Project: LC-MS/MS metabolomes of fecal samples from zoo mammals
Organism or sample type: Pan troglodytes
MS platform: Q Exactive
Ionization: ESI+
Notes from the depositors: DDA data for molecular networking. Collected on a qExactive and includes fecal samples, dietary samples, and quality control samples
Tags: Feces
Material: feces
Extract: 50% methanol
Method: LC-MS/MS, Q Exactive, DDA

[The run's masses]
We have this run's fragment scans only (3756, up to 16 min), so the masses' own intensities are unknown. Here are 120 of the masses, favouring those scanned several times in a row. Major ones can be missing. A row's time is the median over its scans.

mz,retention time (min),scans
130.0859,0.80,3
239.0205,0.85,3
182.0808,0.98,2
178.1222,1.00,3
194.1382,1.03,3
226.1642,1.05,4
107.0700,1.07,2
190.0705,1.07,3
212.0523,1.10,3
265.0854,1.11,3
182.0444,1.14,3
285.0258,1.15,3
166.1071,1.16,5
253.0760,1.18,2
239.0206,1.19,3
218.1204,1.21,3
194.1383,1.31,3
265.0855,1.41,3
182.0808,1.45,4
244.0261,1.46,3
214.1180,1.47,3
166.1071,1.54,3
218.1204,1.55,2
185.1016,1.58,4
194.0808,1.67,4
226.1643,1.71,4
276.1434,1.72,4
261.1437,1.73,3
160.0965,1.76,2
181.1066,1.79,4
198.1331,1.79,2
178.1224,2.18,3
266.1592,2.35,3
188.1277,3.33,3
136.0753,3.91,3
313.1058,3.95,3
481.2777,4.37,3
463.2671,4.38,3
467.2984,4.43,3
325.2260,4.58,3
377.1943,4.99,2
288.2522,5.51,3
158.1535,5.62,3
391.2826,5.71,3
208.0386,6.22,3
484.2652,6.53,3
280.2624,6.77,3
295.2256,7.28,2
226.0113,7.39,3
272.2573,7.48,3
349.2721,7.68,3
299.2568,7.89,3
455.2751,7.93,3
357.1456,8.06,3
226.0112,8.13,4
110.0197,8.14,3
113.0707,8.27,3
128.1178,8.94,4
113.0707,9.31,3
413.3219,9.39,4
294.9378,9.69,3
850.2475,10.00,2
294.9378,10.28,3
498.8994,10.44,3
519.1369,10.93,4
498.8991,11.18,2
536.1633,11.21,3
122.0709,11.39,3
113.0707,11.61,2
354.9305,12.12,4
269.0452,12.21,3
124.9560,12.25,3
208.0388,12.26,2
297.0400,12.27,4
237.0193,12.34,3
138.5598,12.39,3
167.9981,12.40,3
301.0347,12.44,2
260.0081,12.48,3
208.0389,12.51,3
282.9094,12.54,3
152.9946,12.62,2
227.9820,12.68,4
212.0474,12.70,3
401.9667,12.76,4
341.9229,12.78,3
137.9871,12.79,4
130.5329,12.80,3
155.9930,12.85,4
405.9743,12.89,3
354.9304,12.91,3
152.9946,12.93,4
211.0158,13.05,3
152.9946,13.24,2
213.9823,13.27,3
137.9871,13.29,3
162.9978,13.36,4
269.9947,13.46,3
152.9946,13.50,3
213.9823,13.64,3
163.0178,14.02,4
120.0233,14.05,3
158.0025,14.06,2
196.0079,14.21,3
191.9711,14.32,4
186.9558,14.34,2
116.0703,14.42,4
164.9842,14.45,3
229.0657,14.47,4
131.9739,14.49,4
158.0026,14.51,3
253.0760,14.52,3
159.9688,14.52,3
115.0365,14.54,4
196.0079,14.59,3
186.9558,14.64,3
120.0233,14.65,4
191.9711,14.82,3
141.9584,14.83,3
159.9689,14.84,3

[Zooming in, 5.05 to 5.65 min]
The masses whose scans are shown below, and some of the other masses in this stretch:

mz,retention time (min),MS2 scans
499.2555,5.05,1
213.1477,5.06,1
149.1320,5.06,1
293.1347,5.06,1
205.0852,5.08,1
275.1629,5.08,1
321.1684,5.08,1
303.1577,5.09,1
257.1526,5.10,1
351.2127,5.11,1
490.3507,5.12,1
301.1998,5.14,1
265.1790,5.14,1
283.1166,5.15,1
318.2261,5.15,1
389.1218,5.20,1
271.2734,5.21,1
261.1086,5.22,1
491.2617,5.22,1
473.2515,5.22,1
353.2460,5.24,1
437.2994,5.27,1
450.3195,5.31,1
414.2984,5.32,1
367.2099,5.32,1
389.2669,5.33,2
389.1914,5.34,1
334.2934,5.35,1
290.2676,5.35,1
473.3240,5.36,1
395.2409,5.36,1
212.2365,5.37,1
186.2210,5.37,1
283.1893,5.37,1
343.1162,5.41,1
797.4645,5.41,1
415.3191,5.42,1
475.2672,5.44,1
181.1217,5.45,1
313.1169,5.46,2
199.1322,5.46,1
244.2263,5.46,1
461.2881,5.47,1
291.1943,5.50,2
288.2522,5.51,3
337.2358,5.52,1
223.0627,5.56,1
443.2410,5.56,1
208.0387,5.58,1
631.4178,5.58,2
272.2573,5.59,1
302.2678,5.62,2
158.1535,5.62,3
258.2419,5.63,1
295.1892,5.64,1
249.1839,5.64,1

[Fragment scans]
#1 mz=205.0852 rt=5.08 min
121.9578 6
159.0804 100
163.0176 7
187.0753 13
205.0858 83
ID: Likely formula C12H12O3 ([M+H]+, ion C12H13O3+).
Possible structures for C12H12O3 [M+H]+ (probability):
Cc1ccc2c(CC(=O)O)coc2c1C (0.15)
something else (0.85)
Peak formulas, by exact mass:
159.0804: C11H11O+ (CH2O2 lost)
187.0753: C12H11O2+ (H2O lost)
205.0858: C12H13O3+ (precursor)

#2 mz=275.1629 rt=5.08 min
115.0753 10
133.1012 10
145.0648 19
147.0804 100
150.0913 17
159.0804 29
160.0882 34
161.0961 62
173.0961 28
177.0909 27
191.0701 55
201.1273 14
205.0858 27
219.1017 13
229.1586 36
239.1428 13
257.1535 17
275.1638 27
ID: The ion is C17H23O3+.
Peak formulas, by exact mass:
115.0753: C6H11O2+
133.1012: C10H13+
145.0648: C10H9O+
147.0804: C10H11O+
159.0804: C11H11O+
160.0882: C11H12O+•
161.0961: C11H13O+
173.0961: C12H13O+
177.0909: C11H13O2+ (C6H10O lost)
191.0701: C11H11O3+ (C6H12 lost)
201.1273: C14H17O+ (C3H6O2 lost)
205.0858: C12H13O3+ (C5H10 lost)
219.1017: C13H15O3+ (C4H8 lost)
229.1586: C16H21O+ (CH2O2 lost)
239.1428: C17H19O+ (2 H2O lost)
257.1535: C17H21O2+ (H2O lost)
275.1638: C17H23O3+ (precursor)

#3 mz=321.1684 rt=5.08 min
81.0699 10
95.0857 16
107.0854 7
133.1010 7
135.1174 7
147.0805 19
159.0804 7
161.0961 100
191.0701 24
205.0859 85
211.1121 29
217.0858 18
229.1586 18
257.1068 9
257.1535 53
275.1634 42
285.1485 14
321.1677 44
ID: The ion is C18H25O5+.
Peak formulas, by exact mass:
81.0699: C6H9+
95.0857: C7H11+
107.0854: C8H11+
133.1010: C10H13+
135.1174: C10H15+
147.0805: C10H11O+
159.0804: C11H11O+
161.0961: C11H13O+
191.0701: C11H11O3+
205.0859: C12H13O3+
211.1121: C15H15O+
217.0858: C13H13O3+
229.1586: C16H21O+ (C2H4O4 lost)
257.1535: C17H21O2+ (CH2O2 + H2O lost)
275.1634: C17H23O3+ (CH2O2 lost)
285.1485: C18H21O3+ (2 H2O lost)
321.1677: C18H25O5+ (precursor)

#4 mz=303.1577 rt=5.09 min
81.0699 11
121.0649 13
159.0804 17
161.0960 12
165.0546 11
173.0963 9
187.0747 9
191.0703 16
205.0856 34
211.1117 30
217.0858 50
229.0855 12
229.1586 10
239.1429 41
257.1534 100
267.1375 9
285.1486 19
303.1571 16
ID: The ion is C18H23O4+.
Peak formulas, by exact mass:
81.0699: C6H9+
121.0649: C8H9O+
159.0804: C11H11O+
161.0960: C11H13O+
165.0546: C9H9O3+
173.0963: C12H13O+
187.0747: C12H11O2+
191.0703: C11H11O3+
205.0856: C12H13O3+ (C6H10O lost)
211.1117: C15H15O+ (C3H8O3 lost)
217.0858: C13H13O3+ (C5H10O lost)
229.0855: C14H13O3+ (C4H10O lost)
229.1586: C16H21O+ (C2H2O3 lost)
239.1429: C17H19O+ (CH2O2 + H2O lost)
257.1534: C17H21O2+ (CH2O2 lost)
267.1375: C18H19O2+ (2 H2O lost)
285.1486: C18H21O3+ (H2O lost)
303.1571: C18H23O4+ (precursor)

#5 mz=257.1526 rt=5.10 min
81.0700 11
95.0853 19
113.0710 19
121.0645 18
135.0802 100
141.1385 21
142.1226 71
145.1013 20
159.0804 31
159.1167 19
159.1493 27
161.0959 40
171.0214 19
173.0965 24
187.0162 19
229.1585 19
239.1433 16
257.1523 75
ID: The ion is C17H21O2+.
Peak formulas, by exact mass:
81.0700: C6H9+
95.0853: C7H11+
121.0645: C8H9O+
135.0802: C9H11O+
145.1013: C11H13+
159.0804: C11H11O+ (C6H10O lost)
159.1167: C12H15+ (C5H6O2 lost)
161.0959: C11H13O+ (C6H8O lost)
173.0965: C12H13O+ (C5H8O lost)
229.1585: C16H21O+ (CO lost)
239.1433: C17H19O+ (H2O lost)
257.1523: C17H21O2+ (precursor)

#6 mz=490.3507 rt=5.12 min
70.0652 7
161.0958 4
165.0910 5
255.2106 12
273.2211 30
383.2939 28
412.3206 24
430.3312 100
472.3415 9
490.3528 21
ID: The ion is C29H48NO5+. Likely class: Steroids and steroid derivatives.
Peak formulas, by exact mass:
70.0652: C4H8N+
161.0958: C11H13O+
165.0910: C10H13O2+
255.2106: C19H27+
273.2211: C19H29O+
383.2939: C26H39O2+
412.3206: C27H42NO2+ (C2H6O3 lost)
430.3312: C27H44NO3+ (C2H4O2 lost)
472.3415: C29H46NO4+ (H2O lost)
490.3528: C29H48NO5+ (precursor)

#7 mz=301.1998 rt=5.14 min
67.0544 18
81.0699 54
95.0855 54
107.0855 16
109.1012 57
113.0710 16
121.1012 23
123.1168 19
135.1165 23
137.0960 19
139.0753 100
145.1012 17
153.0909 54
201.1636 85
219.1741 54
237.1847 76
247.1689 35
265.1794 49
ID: Likely formula C16H28O5 ([M+H]+, ion C16H29O5+).
Possible structures for C16H28O5 [M+H]+ (probability):
O=C(O)CCCCCCCC(=O)CCCCCCC(=O)O (in silico) (0.11)
something else (0.89)
Peak formulas, by exact mass:
67.0544: C5H7+
81.0699: C6H9+
95.0855: C7H11+
107.0855: C8H11+
109.1012: C8H13+
121.1012: C9H13+
123.1168: C9H15+
135.1165: C10H15+
137.0960: C9H13O+
139.0753: C8H11O2+
145.1012: C11H13+
153.0909: C9H13O2+
201.1636: C15H21+
219.1741: C15H23O+
237.1847: C15H25O2+ (CH2O2 + H2O lost)
247.1689: C16H23O2+ (3 H2O lost)
265.1794: C16H25O3+ (2 H2O lost)

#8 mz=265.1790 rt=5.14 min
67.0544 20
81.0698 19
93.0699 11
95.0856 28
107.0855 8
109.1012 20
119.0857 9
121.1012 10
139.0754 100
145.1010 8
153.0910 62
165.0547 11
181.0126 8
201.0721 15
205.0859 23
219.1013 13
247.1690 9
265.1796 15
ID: Appears at about the same time as scan 7, and the two masses fit one molecule, C16H28O5, as [M+H]+ there and [M+H-2H2O]+ here. That would make the ion C16H25O3+.
Peak formulas, by exact mass:
67.0544: C5H7+
81.0698: C6H9+
93.0699: C7H9+
95.0856: C7H11+
107.0855: C8H11+
109.1012: C8H13+
119.0857: C9H11+
121.1012: C9H13+
139.0754: C8H11O2+
145.1010: C11H13+
153.0910: C9H13O2+
165.0547: C9H9O3+
247.1690: C16H23O2+ (H2O lost)
265.1796: C16H25O3+ (precursor)

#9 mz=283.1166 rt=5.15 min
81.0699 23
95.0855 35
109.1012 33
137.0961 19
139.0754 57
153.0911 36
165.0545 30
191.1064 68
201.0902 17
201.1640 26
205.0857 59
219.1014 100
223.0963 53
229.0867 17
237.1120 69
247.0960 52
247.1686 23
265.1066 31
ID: Likely formula C14H18O6 ([M+H]+, ion C14H19O6+).
Peak formulas, by exact mass:
81.0699: C6H9+
95.0855: C7H11+
109.1012: C8H13+
137.0961: C9H13O+
139.0754: C8H11O2+
153.0911: C9H13O2+
165.0545: C9H9O3+
191.1064: C12H15O2+ (C2H4O4 lost)
201.0902: C13H13O2+
205.0857: C12H13O3+ (C2H6O3 lost)
219.1014: C13H15O3+ (CH2O2 + H2O lost)
223.0963: C12H15O4+ (C2H4O2 lost)
229.0867: C14H13O3+ (3 H2O lost)
237.1120: C13H17O4+ (CH2O2 lost)
247.0960: C14H15O4+ (2 H2O lost)
265.1066: C14H17O5+ (H2O lost)

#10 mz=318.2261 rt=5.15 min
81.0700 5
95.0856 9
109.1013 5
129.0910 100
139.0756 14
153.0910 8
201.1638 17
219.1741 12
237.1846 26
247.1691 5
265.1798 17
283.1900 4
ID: Elutes with scan 7, and together they fit one molecule, C16H28O5, as [M+H]+ there and [M+NH4]+ here. The ion is then C16H32NO5+.
Peak formulas, by exact mass:
81.0700: C6H9+
95.0856: C7H11+
109.1013: C8H13+
129.0910: C7H13O2+
139.0756: C8H11O2+
153.0910: C9H13O2+
201.1638: C15H21+
219.1741: C15H23O+
237.1846: C15H25O2+
247.1691: C16H23O2+
265.1798: C16H25O3+ (2 H2O + NH3 lost)
283.1900: C16H27O4+ (H2O + NH3 lost)

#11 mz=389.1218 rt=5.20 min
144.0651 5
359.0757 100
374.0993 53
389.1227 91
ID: [M+H]+ of C20H20O8; a weak lead is 3'-Demethylnobiletin, COc1ccc(-c2cc(=O)c3c(OC)c(OC)c(OC)c(OC)c3o2)cc1O or something close to it.
Possible structures for C20H20O8 [M+H]+ (probability):
3'-Demethylnobiletin, COc1ccc(-c2cc(=O)c3c(OC)c(OC)c(OC)c(OC)c3o2)cc1O (0.44)
4'-hydroxy-3',5,6,7,8-pentamethoxyflavone, COc1cc(-c2cc(=O)c3c(OC)c(OC)c(OC)c(OC)c3o2)ccc1O (0.09)
UNII-8YB4C23QVN, COc1ccc(-c2cc(=O)c3c(OC)c(OC)c(O)c(OC)c3o2)cc1OC (0.06)
something else (0.41)
Peak formulas, by exact mass:
359.0757: C18H15O8+ (C2H6 lost)
374.0993: C19H18O8+•
389.1227: C20H21O8+ (precursor)

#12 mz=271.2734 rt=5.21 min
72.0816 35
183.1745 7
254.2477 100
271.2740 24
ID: Likely formula C16H34N2O ([M+H]+, ion C16H35N2O+). Likely class: Fatty Acyls.
Peak formulas, by exact mass:
72.0816: C4H10N+
183.1745: C12H23O+ (C4H12N2 lost)
254.2477: C16H32NO+ (NH3 lost)
271.2740: C16H35N2O+ (precursor)

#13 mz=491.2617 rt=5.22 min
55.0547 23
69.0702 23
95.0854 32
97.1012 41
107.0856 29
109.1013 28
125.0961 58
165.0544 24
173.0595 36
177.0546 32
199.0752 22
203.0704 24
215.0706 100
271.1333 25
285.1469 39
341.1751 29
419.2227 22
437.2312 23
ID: Best ion formula, uncertain: C27H39O8+.
Peak formulas, by exact mass:
55.0547: C4H7+
69.0702: C5H9+
95.0854: C7H11+
97.1012: C7H13+
107.0856: C8H11+
109.1013: C8H13+
125.0961: C8H13O+
165.0544: C9H9O3+
173.0595: C11H9O2+
177.0546: C10H9O3+
199.0752: C13H11O2+
203.0704: C12H11O3+
215.0706: C13H11O3+
271.1333: C17H19O3+
341.1751: C21H25O4+
419.2227: C27H31O4+
437.2312: C27H33O5+ (3 H2O lost)

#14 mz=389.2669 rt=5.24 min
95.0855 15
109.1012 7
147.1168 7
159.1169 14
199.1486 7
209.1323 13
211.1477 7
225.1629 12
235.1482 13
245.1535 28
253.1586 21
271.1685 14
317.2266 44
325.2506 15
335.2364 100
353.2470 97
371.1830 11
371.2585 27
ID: The ion is C24H37O4+. Likely class: Steroids and steroid derivatives.
Peak formulas, by exact mass:
95.0855: C7H11+
109.1012: C8H13+
147.1168: C11H15+
159.1169: C12H15+
199.1486: C15H19+
209.1323: C16H17+
211.1477: C16H19+
225.1629: C17H21+
245.1535: C16H21O2+
271.1685: C18H23O2+
317.2266: C24H29+
335.2364: C24H31O+ (3 H2O lost)
353.2470: C24H33O2+ (2 H2O lost)
371.2585: C24H35O3+ (H2O lost)

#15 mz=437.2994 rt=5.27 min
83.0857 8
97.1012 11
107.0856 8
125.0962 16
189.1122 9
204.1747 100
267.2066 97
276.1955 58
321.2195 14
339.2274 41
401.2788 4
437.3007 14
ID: Best ion formula, uncertain: C24H41N2O5+.
Peak formulas, by exact mass:
83.0857: C6H11+
97.1012: C7H13+
107.0856: C8H11+
125.0962: C8H13O+
189.1122: C9H17O4+
204.1747: C14H22N+
267.2066: C15H27N2O2+
276.1955: C17H26NO2+
339.2274: C18H31N2O4+ (C6H10O lost)
401.2788: C24H37N2O3+ (2 H2O lost)
437.3007: C24H41N2O5+ (precursor)

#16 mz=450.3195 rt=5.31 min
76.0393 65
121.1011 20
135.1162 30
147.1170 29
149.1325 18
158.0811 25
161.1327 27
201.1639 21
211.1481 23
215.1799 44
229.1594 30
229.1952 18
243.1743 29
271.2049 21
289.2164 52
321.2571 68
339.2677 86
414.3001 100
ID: Tentative: Glycoursodeoxycholic acid (C26H43NO5, [M+H]+), OC1CC2CC(O)CCC2(C)C2CCC3(C)C(C(C)CCC(=O)NCC(=O)O)CCC3C12, or a close isomer. Ambiguous: glycodeoxycholic acid (CC(CCC(=O)NCC(=O)O)C1CCC2C3CCC4CC(O)CCC4(C)C3CC(O)C12C) fits too.
Peak formulas, by exact mass:
76.0393: C2H6NO2+
121.1011: C9H13+
135.1162: C10H15+
147.1170: C11H15+
149.1325: C11H17+
158.0811: C7H12NO3+
161.1327: C12H17+
201.1639: C15H21+
211.1481: C16H19+
215.1799: C16H23+
229.1594: C16H21O+
321.2571: C24H33+
339.2677: C24H35O+
414.3001: C26H40NO3+ (2 H2O lost)

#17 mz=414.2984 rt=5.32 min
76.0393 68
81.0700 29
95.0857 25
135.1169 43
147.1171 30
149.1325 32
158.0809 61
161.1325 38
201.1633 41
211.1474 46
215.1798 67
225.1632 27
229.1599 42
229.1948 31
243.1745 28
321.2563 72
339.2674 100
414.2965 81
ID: Appears at about the same time as scan 16, and together they fit one molecule, C26H43NO5, as [M+H]+ there and [M+H-2H2O]+ here. Going by this scan only: Losses from the precursor: C2H5NO2 to 339.2674. Small ions: 161.1325 C12H17+, 158.0809 C7H12NO3+, 149.1325 C11H17+, 147.1171 C11H15+, 135.1169 C10H15+, 95.0857 C7H11+, 81.0700 C6H9+, 76.0393 C2H6NO2+. Formula: undetermined. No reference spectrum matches.

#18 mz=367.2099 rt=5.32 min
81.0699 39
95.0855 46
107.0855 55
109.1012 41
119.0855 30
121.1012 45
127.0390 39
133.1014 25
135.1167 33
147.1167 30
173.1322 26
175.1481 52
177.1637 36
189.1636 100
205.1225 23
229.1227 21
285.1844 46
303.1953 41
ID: The ion is C20H31O6+.
Peak formulas, by exact mass:
81.0699: C6H9+
95.0855: C7H11+
107.0855: C8H11+
109.1012: C8H13+
119.0855: C9H11+
121.1012: C9H13+
127.0390: C6H7O3+
133.1014: C10H13+
135.1167: C10H15+
147.1167: C11H15+
173.1322: C13H17+
175.1481: C13H19+
177.1637: C13H21+
189.1636: C14H21+
205.1225: C13H17O2+
285.1844: C19H25O2+
303.1953: C19H27O3+ (CH2O2 + H2O lost)

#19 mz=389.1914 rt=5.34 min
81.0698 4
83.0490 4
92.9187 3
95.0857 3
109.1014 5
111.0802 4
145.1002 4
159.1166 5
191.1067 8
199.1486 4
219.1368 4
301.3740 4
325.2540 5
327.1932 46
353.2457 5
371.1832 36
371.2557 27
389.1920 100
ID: Likely formula C20H30O6 ([M+Na]+, ion C20H30NaO6+).
Peak formulas, by exact mass:
81.0698: C6H9+
83.0490: C5H7O+
95.0857: C7H11+
109.1014: C8H13+
111.0802: C7H11O+
145.1002: C11H13+
159.1166: C12H15+
191.1067: C12H15O2+
199.1486: C15H19+
327.1932: C19H28NaO3+ (CH2O3 lost)
371.1832: C20H28NaO5+ (H2O lost)
389.1920: C20H30NaO6+ (precursor)

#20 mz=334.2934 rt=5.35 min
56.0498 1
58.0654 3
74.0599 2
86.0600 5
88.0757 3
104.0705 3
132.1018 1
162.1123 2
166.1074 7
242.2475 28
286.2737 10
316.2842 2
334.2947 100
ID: The ion is C18H40NO4+. Likely class: Organonitrogen compounds.
Peak formulas, by exact mass:
56.0498: C3H6N+
58.0654: C3H8N+
74.0599: C3H8NO+
86.0600: C4H8NO+
88.0757: C4H10NO+
104.0705: C4H10NO2+
132.1018: C6H14NO2+
162.1123: C7H16NO3+
166.1074: C6H16NO4+
242.2475: C15H32NO+ (C3H8O3 lost)
286.2737: C17H36NO2+ (CH4O2 lost)
316.2842: C18H38NO3+ (H2O lost)
334.2947: C18H40NO4+ (precursor)

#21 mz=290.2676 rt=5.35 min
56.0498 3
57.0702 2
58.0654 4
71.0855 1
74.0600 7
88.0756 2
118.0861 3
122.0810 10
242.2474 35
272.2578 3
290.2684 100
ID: Likely formula C16H35NO3 ([M+H]+, ion C16H36NO3+). Likely class: Organonitrogen compounds.
Possible structures for C16H35NO3 [M+H]+ (probability):
N,N-bis(2-hydroxyethyl)dodecan-1-amine oxide, CCCCCCCCCCCC[N+]([O-])(CCO)CCO (0.49)
something else (0.51)
Peak formulas, by exact mass:
56.0498: C3H6N+
57.0702: C4H9+
58.0654: C3H8N+
71.0855: C5H11+
74.0600: C3H8NO+
88.0756: C4H10NO+
118.0861: C5H12NO2+
122.0810: C4H12NO3+
242.2474: C15H32NO+ (CH4O2 lost)
272.2578: C16H34NO2+ (H2O lost)
290.2684: C16H36NO3+ (precursor)

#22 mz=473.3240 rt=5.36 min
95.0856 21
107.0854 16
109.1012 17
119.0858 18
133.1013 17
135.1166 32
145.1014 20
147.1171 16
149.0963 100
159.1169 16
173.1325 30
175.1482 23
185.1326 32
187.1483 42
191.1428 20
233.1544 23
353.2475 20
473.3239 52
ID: Likely formula C29H44O5 ([M+H]+, ion C29H45O5+).
Peak formulas, by exact mass:
95.0856: C7H11+
107.0854: C8H11+
109.1012: C8H13+
119.0858: C9H11+
133.1013: C10H13+
135.1166: C10H15+
145.1014: C11H13+
147.1171: C11H15+
149.0963: C10H13O+
159.1169: C12H15+
173.1325: C13H17+
175.1482: C13H19+
185.1326: C14H17+
187.1483: C14H19+
191.1428: C13H19O+
233.1544: C15H21O2+
353.2475: C24H33O2+
473.3239: C29H45O5+ (precursor)

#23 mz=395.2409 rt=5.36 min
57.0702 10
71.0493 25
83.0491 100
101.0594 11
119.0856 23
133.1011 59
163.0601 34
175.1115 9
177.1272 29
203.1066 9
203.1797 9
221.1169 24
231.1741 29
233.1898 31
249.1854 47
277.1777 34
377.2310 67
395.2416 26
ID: Likely formula C22H34O6 ([M+H]+, ion C22H35O6+).
Peak formulas, by exact mass:
57.0702: C4H9+
71.0493: C4H7O+
83.0491: C5H7O+
101.0594: C5H9O2+
119.0856: C9H11+
133.1011: C10H13+
163.0601: C6H11O5+
175.1115: C12H15O+
177.1272: C12H17O+
203.1066: C13H15O2+
203.1797: C15H23+
221.1169: C13H17O3+
231.1741: C16H23O+
233.1898: C16H25O+
249.1854: C16H25O2+
377.2310: C22H33O5+ (H2O lost)
395.2416: C22H35O6+ (precursor)

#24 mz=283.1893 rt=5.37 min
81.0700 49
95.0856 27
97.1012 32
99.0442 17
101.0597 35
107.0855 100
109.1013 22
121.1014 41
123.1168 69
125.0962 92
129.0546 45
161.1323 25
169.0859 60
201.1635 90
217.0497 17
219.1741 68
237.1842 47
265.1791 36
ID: Likely formula C16H26O4 ([M+H]+, ion C16H27O4+).
Peak formulas, by exact mass:
81.0700: C6H9+
95.0856: C7H11+
97.1012: C7H13+
99.0442: C5H7O2+
101.0597: C5H9O2+
107.0855: C8H11+
109.1013: C8H13+
121.1014: C9H13+
123.1168: C9H15+
125.0962: C8H13O+
129.0546: C6H9O3+
161.1323: C12H17+
169.0859: C9H13O3+
201.1635: C15H21+
219.1741: C15H23O+ (CH2O2 + H2O lost)
237.1842: C15H25O2+ (CH2O2 lost)
265.1791: C16H25O3+ (H2O lost)

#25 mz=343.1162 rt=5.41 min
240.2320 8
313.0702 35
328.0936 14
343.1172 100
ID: Likely formula C19H18O6 ([M+H]+, ion C19H19O6+).
Possible structures for C19H18O6 [M+H]+ (probability):
6-Demethoxytangeretin, COc1ccc(-c2cc(=O)c3c(OC)cc(OC)c(OC)c3o2)cc1 (0.28)
Scutellarein tetramethyl ether, COc1ccc(-c2cc(=O)c3c(OC)c(OC)c(OC)cc3o2)cc1 (0.07)
zapotin, COc1cccc(OC)c1-c1cc(=O)c2c(OC)c(OC)ccc2o1 (0.06)
something else (0.59)
Peak formulas, by exact mass:
313.0702: C17H13O6+ (C2H6 lost)
328.0936: C18H16O6+•
343.1172: C19H19O6+ (precursor)

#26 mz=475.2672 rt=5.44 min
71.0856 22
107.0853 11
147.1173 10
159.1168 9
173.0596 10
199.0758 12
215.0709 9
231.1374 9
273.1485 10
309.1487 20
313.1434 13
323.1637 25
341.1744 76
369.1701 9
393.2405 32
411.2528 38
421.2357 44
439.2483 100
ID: Best ion formula, uncertain: C27H39O7+.
Peak formulas, by exact mass:
71.0856: C5H11+
107.0853: C8H11+
147.1173: C11H15+
159.1168: C12H15+
173.0596: C11H9O2+
199.0758: C13H11O2+
215.0709: C13H11O3+
231.1374: C15H19O2+
273.1485: C17H21O3+
313.1434: C19H21O4+
341.1744: C21H25O4+
411.2528: C26H35O4+ (CH2O2 + H2O lost)
439.2483: C27H35O5+ (2 H2O lost)

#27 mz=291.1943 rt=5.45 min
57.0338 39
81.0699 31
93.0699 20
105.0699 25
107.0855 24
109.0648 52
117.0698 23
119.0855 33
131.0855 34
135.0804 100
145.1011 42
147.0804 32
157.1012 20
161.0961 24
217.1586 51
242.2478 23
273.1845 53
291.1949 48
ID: The ion is C18H27O3+.
Peak formulas, by exact mass:
57.0338: C3H5O+
81.0699: C6H9+
93.0699: C7H9+
105.0699: C8H9+
107.0855: C8H11+
109.0648: C7H9O+
117.0698: C9H9+
119.0855: C9H11+
131.0855: C10H11+
135.0804: C9H11O+
145.1011: C11H13+
147.0804: C10H11O+
157.1012: C12H13+
161.0961: C11H13O+
217.1586: C15H21O+ (C3H6O2 lost)
273.1845: C18H25O2+ (H2O lost)
291.1949: C18H27O3+ (precursor)

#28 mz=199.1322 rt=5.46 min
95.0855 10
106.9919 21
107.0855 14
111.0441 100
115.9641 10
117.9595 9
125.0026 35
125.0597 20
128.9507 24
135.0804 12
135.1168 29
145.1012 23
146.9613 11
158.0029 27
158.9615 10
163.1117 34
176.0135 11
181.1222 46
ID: Likely formula C11H18O3 ([M+H]+, ion C11H19O3+).
Peak formulas, by exact mass:
95.0855: C7H11+
107.0855: C8H11+ (C3H8O3 lost)
111.0441: C6H7O2+ (C5H12O lost)
125.0597: C7H9O2+ (C4H10O lost)
135.0804: C9H11O+
135.1168: C10H15+ (CH2O2 + H2O lost)
145.1012: C11H13+ (3 H2O lost)
163.1117: C11H15O+ (2 H2O lost)
181.1222: C11H17O2+ (H2O lost)

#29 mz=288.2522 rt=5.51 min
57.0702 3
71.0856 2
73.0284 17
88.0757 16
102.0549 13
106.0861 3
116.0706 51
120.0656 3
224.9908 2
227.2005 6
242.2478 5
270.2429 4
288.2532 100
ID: Likely formula C16H33NO3 ([M+H]+, ion C16H34NO3+). Likely class: Carboxylic acids and derivatives.
Possible structures for C16H33NO3 [M+H]+ (probability):
2-(dodecylamino)-3-hydroxybutanoic acid, CCCCCCCCCCCCNC(C(=O)O)C(C)O (0.11)
Lauryl diethanolamide, CCCCCCCCCCCC(=O)N(CCO)CCO (0.08)
something else (0.81)
Peak formulas, by exact mass:
57.0702: C4H9+
71.0856: C5H11+
73.0284: C3H5O2+
88.0757: C4H10NO+
102.0549: C4H8NO2+
106.0861: C4H12NO2+
116.0706: C5H10NO2+
120.0656: C4H10NO3+
227.2005: C14H27O2+ (C2H7NO lost)
242.2478: C15H32NO+ (CH2O2 lost)
270.2429: C16H32NO2+ (H2O lost)
288.2532: C16H34NO3+ (precursor)

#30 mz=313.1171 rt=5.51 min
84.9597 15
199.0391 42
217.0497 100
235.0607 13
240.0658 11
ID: Formula C17H16N2O4 ([M+H]+), rings plus double bonds: 11. No structure assigned.
Peak formulas, by exact mass:
199.0391: C12H7O3+
217.0497: C12H9O4+ (C5H8N2 lost)
240.0658: C14H10NO3+ (C3H7NO lost)

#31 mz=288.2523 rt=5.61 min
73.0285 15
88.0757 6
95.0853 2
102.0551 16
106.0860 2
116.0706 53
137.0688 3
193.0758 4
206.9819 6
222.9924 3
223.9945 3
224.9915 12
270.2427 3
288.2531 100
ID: Likely formula C16H33NO3 ([M+H]+, ion C16H34NO3+). Likely class: Carboxylic acids and derivatives.
Possible structures for C16H33NO3 [M+H]+ (probability):
2-(dodecylamino)-3-hydroxybutanoic acid, CCCCCCCCCCCCNC(C(=O)O)C(C)O (0.11)
Lauryl diethanolamide, CCCCCCCCCCCC(=O)N(CCO)CCO (0.08)
something else (0.81)
Peak formulas, by exact mass:
73.0285: C3H5O2+
88.0757: C4H10NO+
95.0853: C7H11+
102.0551: C4H8NO2+
106.0860: C4H12NO2+
116.0706: C5H10NO2+
270.2427: C16H32NO2+ (H2O lost)
288.2531: C16H34NO3+ (precursor)

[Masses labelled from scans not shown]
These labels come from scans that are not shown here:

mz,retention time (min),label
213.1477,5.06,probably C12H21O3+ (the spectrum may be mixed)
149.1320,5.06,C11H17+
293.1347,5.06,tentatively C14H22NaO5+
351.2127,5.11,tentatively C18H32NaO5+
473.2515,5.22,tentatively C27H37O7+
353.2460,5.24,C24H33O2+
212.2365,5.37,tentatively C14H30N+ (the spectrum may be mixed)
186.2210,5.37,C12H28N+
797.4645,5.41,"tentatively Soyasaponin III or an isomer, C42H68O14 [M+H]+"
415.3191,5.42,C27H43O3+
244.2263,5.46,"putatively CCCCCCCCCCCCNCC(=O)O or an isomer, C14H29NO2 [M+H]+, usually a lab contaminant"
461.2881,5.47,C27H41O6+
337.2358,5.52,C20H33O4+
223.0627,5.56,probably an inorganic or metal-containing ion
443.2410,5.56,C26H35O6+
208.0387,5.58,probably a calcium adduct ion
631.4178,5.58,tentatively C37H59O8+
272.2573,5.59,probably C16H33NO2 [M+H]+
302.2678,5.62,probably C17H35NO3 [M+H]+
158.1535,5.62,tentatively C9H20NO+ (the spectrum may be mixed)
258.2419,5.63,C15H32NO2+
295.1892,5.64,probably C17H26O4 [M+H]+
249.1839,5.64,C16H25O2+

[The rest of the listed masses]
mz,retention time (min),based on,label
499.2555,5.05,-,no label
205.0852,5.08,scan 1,probably C12H12O3 [M+H]+
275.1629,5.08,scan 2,C17H23O3+
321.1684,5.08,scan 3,C18H25O5+
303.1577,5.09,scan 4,C18H23O4+
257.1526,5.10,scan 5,C17H21O2+
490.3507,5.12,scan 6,C29H48NO5+
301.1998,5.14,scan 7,probably C16H28O5 [M+H]+
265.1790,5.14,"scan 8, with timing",probably [M+H-2H2O]+ of the molecule that gives 301.1998 (C16H28O5)
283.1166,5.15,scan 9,probably C14H18O6 [M+H]+
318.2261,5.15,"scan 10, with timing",probably [M+NH4]+ of the molecule that gives 301.1998 (C16H28O5)
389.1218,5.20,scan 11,"tentatively 3'-Demethylnobiletin or an isomer, C20H20O8 [M+H]+"
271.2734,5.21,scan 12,probably C16H34N2O [M+H]+
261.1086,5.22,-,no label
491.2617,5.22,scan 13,tentatively C27H39O8+
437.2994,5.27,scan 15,tentatively C24H41N2O5+
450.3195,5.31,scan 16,"tentatively Glycoursodeoxycholic acid or an isomer, C26H43NO5 [M+H]+"
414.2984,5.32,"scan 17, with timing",probably [M+H-2H2O]+ of the molecule that gives 450.3195 (tentatively Glycoursodeoxycholic acid or an isomer)
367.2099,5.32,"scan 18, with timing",probably [M+H]+ of the molecule that gives 389.1914 (C20H30O6)
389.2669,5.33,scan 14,C24H37O4+
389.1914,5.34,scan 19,probably C20H30O6 [M+Na]+
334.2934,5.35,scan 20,C18H40NO4+
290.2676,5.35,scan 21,probably C16H35NO3 [M+H]+
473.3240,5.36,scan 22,probably C29H44O5 [M+H]+
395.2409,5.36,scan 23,probably C22H34O6 [M+H]+
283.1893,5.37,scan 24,probably C16H26O4 [M+H]+
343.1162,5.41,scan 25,probably C19H18O6 [M+H]+
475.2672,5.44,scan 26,tentatively C27H39O7+
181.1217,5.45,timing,probably [M+H-H2O]+ of the molecule that gives 199.1322 (C11H18O3)
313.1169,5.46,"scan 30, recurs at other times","probably C17H16N2O4 [M+H]+ (perhaps background, or a peak's tail)"
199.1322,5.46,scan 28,probably C11H18O3 [M+H]+
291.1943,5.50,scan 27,C18H27O3+
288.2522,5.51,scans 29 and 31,probably C16H33NO3 [M+H]+

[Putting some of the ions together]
- At 5.14 min, 3 masses probably come from one molecule, C16H28O5: 301.1998 [M+H]+, 318.2261 [M+NH4]+ and 265.1790 [M+H-2H2O]+.
- At 5.31 min, 2 masses probably come from one molecule, tentatively Glycoursodeoxycholic acid or an isomer (C26H43NO5): 450.3195 [M+H]+ and 414.2984 [M+H-2H2O]+.
- At 5.34 min, 2 masses probably come from one molecule, C20H30O6: 389.1914 [M+Na]+ and 367.2099 [M+H]+.
- At 5.46 min, 2 masses probably come from one molecule, C11H18O3: 199.1322 [M+H]+ and 181.1217 [M+H-H2O]+.